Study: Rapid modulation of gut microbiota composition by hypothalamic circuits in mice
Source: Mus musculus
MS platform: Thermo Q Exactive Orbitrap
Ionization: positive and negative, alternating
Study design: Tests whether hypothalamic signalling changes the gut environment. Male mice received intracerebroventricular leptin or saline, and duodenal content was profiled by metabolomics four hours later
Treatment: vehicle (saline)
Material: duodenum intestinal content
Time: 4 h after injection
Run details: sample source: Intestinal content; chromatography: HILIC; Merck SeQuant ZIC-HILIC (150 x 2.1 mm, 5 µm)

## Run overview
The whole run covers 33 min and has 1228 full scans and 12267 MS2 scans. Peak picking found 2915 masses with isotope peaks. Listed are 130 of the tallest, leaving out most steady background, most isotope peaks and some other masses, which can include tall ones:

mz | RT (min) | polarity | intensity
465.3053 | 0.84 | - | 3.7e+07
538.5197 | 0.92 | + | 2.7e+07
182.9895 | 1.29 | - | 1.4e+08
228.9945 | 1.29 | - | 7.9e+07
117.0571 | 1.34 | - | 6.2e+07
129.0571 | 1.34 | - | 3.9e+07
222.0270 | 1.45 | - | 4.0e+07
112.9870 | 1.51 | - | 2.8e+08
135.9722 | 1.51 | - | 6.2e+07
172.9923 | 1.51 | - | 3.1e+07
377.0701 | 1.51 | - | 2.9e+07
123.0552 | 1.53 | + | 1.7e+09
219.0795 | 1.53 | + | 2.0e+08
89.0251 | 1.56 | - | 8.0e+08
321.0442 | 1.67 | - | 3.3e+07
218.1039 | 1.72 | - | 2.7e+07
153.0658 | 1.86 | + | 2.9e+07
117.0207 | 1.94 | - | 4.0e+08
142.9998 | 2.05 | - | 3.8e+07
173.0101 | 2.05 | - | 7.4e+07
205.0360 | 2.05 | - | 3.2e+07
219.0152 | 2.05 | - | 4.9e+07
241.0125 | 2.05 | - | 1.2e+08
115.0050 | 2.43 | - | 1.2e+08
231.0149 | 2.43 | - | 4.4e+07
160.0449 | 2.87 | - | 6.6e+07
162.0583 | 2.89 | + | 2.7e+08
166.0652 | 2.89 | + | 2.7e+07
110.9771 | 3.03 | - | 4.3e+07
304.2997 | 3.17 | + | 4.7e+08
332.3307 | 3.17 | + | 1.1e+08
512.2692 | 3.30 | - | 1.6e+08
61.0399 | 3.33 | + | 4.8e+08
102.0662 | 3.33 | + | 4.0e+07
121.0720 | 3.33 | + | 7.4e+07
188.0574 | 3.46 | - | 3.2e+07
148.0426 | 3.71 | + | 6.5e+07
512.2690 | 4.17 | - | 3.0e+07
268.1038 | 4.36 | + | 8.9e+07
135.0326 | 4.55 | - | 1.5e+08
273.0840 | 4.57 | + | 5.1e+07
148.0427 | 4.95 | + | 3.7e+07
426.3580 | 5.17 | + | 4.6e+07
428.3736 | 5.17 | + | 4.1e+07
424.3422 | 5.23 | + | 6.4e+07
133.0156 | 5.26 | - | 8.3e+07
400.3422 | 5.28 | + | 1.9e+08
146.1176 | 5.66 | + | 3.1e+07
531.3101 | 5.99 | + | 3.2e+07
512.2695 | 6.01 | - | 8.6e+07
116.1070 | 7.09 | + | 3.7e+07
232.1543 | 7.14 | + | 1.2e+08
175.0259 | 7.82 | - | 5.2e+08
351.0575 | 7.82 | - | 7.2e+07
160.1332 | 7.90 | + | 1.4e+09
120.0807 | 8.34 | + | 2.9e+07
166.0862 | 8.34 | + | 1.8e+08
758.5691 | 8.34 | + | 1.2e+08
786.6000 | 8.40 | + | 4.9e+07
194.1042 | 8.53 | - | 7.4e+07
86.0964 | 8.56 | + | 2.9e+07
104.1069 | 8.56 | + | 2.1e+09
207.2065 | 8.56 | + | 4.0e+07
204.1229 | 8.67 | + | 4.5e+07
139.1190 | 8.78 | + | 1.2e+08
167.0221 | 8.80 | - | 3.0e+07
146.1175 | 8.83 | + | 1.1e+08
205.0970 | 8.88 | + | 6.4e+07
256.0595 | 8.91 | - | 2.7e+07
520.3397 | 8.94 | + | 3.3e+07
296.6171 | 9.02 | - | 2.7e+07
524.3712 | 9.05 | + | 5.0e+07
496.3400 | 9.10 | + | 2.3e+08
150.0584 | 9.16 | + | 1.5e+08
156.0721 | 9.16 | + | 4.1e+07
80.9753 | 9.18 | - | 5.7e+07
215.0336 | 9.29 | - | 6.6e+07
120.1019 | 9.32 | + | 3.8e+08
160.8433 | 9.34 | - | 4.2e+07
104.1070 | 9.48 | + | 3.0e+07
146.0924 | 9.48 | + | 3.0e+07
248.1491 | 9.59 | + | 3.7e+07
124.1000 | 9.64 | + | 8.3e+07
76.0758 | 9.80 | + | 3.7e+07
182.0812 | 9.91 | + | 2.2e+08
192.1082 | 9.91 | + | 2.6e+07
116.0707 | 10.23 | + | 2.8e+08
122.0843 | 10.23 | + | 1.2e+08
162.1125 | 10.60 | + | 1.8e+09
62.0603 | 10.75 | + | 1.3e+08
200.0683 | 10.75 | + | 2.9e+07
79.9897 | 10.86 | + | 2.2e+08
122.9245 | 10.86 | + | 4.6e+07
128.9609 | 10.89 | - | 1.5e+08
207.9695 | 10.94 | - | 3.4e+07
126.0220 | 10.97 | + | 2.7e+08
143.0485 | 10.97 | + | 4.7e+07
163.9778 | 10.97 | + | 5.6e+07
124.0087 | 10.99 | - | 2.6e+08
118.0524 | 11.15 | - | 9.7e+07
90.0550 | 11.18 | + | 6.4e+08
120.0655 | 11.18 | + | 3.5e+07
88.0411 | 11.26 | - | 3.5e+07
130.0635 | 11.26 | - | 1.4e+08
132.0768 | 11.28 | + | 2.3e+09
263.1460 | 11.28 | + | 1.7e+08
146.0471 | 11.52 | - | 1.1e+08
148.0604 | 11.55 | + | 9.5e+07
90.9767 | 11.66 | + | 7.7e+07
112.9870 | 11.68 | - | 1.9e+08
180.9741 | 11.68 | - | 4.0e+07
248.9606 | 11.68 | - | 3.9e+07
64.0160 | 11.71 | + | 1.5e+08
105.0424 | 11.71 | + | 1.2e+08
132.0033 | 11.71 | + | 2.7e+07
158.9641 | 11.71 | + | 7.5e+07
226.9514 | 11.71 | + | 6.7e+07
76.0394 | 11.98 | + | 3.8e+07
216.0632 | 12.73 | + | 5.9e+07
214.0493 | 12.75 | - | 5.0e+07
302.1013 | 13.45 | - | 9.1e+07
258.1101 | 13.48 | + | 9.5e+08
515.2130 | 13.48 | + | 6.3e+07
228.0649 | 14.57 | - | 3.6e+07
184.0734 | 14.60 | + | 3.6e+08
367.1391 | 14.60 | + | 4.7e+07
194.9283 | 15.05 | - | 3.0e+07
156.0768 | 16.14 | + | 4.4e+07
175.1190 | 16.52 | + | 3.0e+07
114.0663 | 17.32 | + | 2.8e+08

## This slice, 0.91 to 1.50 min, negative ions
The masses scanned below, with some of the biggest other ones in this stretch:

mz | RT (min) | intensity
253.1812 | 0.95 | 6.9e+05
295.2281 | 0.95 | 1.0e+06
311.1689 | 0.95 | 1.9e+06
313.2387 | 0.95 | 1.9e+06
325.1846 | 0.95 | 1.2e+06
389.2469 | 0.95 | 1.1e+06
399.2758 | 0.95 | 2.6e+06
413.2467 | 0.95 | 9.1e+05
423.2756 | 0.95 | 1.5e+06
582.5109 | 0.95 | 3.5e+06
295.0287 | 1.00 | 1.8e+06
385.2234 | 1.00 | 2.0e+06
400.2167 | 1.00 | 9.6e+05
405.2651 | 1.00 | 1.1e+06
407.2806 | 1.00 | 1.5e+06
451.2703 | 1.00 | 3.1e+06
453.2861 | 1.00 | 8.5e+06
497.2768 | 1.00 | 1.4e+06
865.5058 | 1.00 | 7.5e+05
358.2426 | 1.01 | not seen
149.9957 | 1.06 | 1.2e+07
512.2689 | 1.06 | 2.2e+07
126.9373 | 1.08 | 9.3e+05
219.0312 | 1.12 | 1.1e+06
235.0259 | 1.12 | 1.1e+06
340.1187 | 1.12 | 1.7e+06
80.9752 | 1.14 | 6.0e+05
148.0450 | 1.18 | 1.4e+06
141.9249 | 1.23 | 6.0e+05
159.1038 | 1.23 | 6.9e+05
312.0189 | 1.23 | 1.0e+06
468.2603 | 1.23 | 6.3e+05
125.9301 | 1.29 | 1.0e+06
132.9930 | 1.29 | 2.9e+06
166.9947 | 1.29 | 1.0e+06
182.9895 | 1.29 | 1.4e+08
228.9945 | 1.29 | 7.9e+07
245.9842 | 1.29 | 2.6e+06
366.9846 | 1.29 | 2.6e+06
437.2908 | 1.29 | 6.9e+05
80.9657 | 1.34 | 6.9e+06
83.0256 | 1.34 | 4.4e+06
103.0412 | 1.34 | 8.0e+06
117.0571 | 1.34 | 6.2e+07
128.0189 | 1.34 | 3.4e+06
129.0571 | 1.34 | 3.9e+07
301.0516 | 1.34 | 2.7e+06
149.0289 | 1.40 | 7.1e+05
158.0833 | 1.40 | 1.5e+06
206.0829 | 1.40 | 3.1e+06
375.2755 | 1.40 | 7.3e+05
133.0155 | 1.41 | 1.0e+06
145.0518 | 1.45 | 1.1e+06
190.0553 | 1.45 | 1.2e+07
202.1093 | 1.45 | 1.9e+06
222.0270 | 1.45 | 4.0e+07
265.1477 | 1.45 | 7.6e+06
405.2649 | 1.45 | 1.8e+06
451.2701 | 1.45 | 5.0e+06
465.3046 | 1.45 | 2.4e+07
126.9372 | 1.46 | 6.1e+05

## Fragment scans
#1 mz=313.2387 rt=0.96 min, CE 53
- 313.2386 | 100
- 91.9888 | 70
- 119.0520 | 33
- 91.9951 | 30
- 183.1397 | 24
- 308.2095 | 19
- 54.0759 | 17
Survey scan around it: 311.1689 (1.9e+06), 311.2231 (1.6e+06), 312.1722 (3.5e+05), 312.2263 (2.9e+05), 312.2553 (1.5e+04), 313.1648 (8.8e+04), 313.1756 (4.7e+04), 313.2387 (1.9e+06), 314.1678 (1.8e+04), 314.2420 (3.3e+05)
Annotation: Ion formula probably C18H33O4-. This ion alone may not settle the call. Much of the strong signal is not assigned to this ion.

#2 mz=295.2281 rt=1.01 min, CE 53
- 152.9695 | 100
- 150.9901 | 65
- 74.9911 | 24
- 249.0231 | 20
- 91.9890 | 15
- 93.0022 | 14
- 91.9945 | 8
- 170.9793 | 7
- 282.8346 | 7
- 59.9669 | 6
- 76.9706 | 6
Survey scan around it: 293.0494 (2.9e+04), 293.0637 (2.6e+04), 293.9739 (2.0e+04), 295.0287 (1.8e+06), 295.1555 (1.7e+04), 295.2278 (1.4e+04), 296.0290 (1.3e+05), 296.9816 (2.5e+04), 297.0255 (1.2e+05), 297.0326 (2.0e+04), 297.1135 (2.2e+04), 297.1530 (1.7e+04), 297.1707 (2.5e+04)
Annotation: Ion formula probably C18H31O3-. This ion alone may not settle the call. Much of the strong signal is not assigned to this ion. The spectrum may be mixed.

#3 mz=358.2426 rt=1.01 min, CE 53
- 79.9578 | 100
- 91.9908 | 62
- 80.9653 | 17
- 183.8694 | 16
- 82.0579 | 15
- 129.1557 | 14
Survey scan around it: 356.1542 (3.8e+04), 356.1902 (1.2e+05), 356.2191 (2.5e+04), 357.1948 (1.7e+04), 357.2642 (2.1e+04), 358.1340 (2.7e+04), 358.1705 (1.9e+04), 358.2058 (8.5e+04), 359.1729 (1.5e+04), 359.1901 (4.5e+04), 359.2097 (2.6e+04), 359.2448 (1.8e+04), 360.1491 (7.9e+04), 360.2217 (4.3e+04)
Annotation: Candidate ion formulas, none certain: C19H36NO3S- 0.38.

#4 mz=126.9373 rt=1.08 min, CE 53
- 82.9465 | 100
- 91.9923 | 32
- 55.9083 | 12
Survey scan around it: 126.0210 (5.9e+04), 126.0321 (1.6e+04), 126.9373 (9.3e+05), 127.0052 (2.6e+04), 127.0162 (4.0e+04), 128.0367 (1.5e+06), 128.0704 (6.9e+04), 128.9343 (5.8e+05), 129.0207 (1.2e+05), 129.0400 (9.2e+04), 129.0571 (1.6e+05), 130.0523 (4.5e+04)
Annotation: Reads as inorganic or metal-containing ion. A better scan would help confirm this.

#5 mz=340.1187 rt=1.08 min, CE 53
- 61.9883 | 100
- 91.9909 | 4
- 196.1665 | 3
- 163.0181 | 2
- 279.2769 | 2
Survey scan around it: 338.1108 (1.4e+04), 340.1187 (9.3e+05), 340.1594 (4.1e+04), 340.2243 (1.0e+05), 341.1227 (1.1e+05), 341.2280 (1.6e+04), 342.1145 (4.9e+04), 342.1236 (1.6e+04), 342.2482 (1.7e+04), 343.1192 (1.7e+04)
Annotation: Candidate ion formulas, none certain: C19H18NO5- 0.86; C11H22N3O7S- 0.11.

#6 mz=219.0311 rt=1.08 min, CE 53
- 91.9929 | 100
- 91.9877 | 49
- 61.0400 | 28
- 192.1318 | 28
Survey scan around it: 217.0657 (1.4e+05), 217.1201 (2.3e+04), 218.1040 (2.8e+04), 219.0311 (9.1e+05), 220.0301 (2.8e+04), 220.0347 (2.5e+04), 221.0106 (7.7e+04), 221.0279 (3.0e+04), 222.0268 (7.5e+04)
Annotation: Reads as inorganic or metal-containing ion. A better scan would help confirm this.

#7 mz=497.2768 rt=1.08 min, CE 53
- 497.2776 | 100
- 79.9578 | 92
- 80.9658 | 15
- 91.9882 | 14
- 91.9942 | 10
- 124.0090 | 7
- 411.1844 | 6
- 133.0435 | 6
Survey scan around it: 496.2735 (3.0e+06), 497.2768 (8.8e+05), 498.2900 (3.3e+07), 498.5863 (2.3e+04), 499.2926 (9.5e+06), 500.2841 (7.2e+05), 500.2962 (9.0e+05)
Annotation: Ion formula probably C26H41O9-. This ion alone may not settle the call. Much of the strong signal is not assigned to this ion.

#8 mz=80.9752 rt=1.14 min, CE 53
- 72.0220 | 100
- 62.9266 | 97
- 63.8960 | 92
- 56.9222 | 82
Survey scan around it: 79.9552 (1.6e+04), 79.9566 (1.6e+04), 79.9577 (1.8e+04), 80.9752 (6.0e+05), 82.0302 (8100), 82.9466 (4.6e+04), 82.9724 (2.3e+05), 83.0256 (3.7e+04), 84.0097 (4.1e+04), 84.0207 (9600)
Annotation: Reads as inorganic or metal-containing ion.

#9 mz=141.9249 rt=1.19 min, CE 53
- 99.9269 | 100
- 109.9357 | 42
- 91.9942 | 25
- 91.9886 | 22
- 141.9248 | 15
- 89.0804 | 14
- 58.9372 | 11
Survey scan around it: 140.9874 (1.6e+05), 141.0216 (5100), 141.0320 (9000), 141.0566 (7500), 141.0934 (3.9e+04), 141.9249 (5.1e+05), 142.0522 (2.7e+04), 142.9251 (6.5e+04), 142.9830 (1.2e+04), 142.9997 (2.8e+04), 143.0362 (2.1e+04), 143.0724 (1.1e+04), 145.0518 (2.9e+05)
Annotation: Reads as inorganic or metal-containing ion. A better scan would help confirm this.

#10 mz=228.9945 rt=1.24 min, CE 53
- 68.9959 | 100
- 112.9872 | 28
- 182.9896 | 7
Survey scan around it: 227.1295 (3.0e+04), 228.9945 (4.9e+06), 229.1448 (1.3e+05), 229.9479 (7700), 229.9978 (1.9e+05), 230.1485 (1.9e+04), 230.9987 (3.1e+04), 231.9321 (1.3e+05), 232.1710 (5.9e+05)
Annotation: Ion formula probably C4H3F6O4-.
Peak assignments: 68.9959 = CF3- | 182.9896 = C3HF6O2- (loss of CH2O2)

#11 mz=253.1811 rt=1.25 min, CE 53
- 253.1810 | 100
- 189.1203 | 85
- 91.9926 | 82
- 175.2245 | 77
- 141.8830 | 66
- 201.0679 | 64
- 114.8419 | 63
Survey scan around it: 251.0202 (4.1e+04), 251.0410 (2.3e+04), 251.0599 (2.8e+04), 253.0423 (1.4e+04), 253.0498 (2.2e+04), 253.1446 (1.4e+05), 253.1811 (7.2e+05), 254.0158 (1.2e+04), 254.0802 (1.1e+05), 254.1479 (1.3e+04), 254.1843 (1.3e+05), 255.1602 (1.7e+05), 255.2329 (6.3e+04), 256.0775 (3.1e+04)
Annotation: Ion formula probably C15H25O3-. A better scan would help confirm this. Much of the strong signal is not assigned to this ion.

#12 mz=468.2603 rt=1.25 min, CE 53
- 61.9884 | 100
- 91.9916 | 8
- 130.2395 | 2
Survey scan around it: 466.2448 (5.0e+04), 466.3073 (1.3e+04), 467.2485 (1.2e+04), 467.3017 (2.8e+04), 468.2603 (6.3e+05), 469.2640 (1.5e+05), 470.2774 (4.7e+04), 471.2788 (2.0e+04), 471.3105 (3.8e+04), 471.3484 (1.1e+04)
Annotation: Ion formula probably C24H38NO8-.

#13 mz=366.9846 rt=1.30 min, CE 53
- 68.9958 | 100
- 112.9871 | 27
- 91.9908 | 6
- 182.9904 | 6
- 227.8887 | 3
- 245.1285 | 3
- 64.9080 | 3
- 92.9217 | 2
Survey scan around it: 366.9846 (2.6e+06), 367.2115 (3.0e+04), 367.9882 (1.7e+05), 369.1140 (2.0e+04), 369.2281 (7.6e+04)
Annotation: Candidate ion formulas, none certain: C13H7ClF3O7- 0.15.

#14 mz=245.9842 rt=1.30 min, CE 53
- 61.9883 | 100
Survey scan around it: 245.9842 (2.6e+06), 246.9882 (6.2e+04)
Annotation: Candidate ion formulas, none certain: C4H9NO7PS- 0.20.

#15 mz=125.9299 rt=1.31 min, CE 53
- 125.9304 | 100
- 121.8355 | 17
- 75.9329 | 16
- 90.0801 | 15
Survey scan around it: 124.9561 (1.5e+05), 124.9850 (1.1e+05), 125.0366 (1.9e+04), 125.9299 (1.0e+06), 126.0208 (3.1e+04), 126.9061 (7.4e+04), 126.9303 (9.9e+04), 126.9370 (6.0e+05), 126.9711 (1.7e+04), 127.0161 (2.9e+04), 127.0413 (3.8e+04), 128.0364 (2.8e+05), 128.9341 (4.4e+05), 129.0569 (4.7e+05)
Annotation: Reads as inorganic or metal-containing ion. A better scan would help confirm this.

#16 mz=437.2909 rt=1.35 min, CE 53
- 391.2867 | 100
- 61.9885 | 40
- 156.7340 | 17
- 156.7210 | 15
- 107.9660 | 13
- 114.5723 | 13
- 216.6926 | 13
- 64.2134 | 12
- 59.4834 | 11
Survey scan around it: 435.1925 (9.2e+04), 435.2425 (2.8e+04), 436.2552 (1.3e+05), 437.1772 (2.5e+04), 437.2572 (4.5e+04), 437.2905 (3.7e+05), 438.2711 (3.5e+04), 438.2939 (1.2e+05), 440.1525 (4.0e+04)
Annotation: Composition C25H41O6-; not identified further. Much of the strong signal is not assigned to this ion.

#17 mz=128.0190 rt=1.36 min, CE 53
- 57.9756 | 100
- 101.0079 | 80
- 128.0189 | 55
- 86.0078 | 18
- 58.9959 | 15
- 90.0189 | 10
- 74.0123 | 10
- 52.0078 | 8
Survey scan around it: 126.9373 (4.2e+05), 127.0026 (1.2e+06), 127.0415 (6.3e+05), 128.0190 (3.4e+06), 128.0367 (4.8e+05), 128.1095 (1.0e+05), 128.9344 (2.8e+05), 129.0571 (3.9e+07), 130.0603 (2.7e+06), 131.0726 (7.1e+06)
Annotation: Precursor loses HCN to 101.0079, C2H2O to 86.0078.

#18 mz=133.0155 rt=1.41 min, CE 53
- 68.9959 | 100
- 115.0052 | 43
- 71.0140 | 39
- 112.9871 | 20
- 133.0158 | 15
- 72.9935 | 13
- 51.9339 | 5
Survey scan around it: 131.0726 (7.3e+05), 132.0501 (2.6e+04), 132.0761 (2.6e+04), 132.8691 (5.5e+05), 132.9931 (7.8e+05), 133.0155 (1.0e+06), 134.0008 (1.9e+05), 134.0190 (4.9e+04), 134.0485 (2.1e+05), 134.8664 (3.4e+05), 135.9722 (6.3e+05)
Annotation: Precursor loses H2O to 115.0052. Fragments with one fitting formula: 72.9935 C2HO3-, 71.0140 C3H3O2-. The spectrum may be mixed.

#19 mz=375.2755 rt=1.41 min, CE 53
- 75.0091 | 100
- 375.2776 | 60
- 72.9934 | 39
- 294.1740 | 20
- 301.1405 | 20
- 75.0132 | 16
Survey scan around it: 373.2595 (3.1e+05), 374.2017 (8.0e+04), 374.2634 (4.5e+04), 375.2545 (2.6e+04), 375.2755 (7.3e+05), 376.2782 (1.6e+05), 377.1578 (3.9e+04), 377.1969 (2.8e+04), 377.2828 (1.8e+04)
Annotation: Ion formula probably C20H39O6-.
Peak assignments: 72.9934 = C2HO3- | 75.0091 = C2H3O3- | 375.2776 = C20H39O6- precursor

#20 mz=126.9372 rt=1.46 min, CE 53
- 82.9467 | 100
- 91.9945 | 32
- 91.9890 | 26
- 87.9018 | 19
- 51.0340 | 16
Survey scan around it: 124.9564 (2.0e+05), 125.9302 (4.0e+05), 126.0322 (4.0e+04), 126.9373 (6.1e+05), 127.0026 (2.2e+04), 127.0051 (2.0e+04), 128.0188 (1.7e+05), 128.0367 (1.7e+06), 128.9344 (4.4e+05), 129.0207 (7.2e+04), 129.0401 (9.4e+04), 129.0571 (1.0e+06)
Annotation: Reads as inorganic or metal-containing ion. A better scan would help confirm this.

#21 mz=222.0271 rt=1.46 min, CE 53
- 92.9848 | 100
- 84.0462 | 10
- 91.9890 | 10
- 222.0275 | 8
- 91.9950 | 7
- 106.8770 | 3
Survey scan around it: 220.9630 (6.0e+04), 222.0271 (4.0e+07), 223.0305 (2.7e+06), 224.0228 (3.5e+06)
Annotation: Reads as inorganic or metal-containing ion. A better scan would help confirm this.

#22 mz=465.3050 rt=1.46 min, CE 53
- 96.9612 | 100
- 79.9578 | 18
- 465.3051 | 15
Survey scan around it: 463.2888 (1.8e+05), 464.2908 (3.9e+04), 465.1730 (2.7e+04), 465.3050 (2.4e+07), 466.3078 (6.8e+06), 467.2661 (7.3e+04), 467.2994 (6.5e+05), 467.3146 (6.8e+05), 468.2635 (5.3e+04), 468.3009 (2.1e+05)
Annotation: Likely cholesterol sulfate, CC(C)CCCC(C)C1CCC2C3CC=C4CC(OS(=O)(=O)O)CCC4(C)C3CCC12C or a close isomer (C27H46O4S, [M-H]-). A better scan would help confirm this.
Peak assignments: 96.9612 = HO4S- | 465.3051 = C27H45O4S- precursor
Chance of each structure for C27H46O4S [M-H]-: cholesterol sulfate, CC(C)CCCC(C)C1CCC2C3CC=C4CC(OS(=O)(=O)O)CCC4(C)C3CCC12C 0.42 | other 0.58

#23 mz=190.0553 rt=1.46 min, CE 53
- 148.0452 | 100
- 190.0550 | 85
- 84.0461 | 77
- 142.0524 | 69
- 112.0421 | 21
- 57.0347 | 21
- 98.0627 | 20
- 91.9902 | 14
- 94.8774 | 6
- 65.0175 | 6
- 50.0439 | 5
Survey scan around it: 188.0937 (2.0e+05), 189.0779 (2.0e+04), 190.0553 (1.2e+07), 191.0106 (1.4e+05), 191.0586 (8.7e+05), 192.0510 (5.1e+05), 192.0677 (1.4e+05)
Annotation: Precursor loses C2H2O to 148.0452, CH4S to 142.0524. Fragments with one fitting formula: 57.0347 C3H5O-.

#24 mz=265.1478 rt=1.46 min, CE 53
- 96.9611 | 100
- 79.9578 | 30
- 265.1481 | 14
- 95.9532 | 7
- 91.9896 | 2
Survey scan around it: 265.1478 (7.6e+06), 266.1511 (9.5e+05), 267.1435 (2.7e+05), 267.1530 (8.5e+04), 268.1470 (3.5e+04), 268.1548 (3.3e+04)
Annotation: Ion formula probably C12H25O4S-. Likely class: Organic sulfuric acids and derivatives. A better scan would help confirm this.
Peak assignments: 96.9611 = HO4S- | 265.1481 = C12H25O4S- precursor
Chance of each structure for C12H26O4S [M-H]-: Dodecyl sulfate, CCCCCCCCCCCCOS(=O)(=O)O 0.19 | other 0.81

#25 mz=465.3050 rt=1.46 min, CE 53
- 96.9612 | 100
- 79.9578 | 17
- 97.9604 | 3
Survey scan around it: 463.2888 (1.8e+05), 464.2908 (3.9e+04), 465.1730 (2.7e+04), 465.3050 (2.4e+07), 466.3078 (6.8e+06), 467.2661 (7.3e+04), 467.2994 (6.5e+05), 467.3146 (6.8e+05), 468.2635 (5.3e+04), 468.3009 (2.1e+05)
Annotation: Likely cholesterol sulfate, CC(C)CCCC(C)C1CCC2C3CC=C4CC(OS(=O)(=O)O)CCC4(C)C3CCC12C or a close isomer (C27H46O4S, [M-H]-). Likely class: Steroids and steroid derivatives. A better scan would help confirm this.
Peak assignments: 96.9612 = HO4S-
Chance of each structure for C27H46O4S [M-H]-: cholesterol sulfate, CC(C)CCCC(C)C1CCC2C3CC=C4CC(OS(=O)(=O)O)CCC4(C)C3CCC12C 0.46 | other 0.54

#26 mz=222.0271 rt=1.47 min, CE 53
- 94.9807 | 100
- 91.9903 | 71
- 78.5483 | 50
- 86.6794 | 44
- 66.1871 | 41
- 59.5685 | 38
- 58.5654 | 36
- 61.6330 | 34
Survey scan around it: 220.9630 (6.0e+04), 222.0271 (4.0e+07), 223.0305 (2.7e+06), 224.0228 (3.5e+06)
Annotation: Composition C7H12NO3S2-; not identified further. A better scan would help confirm this. Much of the strong signal is not assigned to this ion.

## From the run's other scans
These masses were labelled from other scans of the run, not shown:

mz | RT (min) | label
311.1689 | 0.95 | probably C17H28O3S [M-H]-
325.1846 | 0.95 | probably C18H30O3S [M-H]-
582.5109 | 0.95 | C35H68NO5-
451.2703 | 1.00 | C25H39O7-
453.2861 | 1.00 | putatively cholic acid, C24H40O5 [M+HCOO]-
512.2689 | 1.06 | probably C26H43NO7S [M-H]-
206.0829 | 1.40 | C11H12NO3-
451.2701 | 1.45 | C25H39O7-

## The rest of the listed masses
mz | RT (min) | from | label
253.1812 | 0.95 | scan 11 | tentatively C15H25O3- (the spectrum may be mixed)
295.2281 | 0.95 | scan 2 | tentatively C18H31O3- (the spectrum may be mixed)
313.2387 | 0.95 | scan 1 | tentatively C18H33O4- (the spectrum may be mixed)
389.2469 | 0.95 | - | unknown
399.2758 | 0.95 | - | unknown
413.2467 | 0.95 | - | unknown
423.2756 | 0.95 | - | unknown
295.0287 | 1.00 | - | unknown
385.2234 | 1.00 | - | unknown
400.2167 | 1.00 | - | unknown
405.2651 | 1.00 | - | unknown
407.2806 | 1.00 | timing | probably [M-H]- of the molecule that gives 453.2861 (putatively cholic acid)
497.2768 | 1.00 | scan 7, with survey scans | probably an isotope peak of 496.2735, and not the ion that its scan alone suggests
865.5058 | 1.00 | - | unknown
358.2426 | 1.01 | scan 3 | unknown
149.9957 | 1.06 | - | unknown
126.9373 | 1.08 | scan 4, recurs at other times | probably an inorganic or metal-containing ion (perhaps background, or a peak's tail)
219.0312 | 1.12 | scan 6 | probably an inorganic or metal-containing ion
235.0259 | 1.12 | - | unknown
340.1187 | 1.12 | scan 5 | unknown
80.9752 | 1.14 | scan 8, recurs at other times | probably an inorganic or metal-containing ion (perhaps background, or a peak's tail)
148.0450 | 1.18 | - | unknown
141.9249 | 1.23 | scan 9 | probably an inorganic or metal-containing ion
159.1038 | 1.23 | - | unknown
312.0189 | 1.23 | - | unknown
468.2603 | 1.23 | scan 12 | tentatively C24H38NO8-
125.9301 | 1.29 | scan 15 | probably an inorganic or metal-containing ion
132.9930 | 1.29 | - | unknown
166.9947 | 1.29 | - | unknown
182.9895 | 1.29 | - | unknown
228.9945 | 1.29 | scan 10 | tentatively C4H3F6O4-
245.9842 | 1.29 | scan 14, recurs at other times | unknown (perhaps background, or a peak's tail)
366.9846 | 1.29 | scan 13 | unknown
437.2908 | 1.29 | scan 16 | probably C25H41O6- (the spectrum may be mixed)
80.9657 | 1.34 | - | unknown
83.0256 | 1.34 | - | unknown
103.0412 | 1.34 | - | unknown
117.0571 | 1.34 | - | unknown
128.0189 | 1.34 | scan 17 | unknown
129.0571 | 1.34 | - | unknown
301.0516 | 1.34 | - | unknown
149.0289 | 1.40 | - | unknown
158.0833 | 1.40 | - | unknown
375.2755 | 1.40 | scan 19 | tentatively C20H39O6-
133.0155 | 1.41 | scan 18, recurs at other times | unknown (perhaps background, or a peak's tail)
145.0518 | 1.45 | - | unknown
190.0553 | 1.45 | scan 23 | unknown
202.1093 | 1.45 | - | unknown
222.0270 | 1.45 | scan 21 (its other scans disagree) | probably an inorganic or metal-containing ion
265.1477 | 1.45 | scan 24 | tentatively C12H25O4S-
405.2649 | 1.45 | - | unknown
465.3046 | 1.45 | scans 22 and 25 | likely cholesterol sulfate or an isomer, C27H46O4S [M-H]-
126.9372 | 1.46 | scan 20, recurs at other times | probably an inorganic or metal-containing ion (perhaps background, or a peak's tail)

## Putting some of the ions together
- At 1.00 min, 2 masses probably come from one molecule, putatively cholic acid (C24H40O5): 453.2861 [M+HCOO]- and 407.2806 [M-H]-.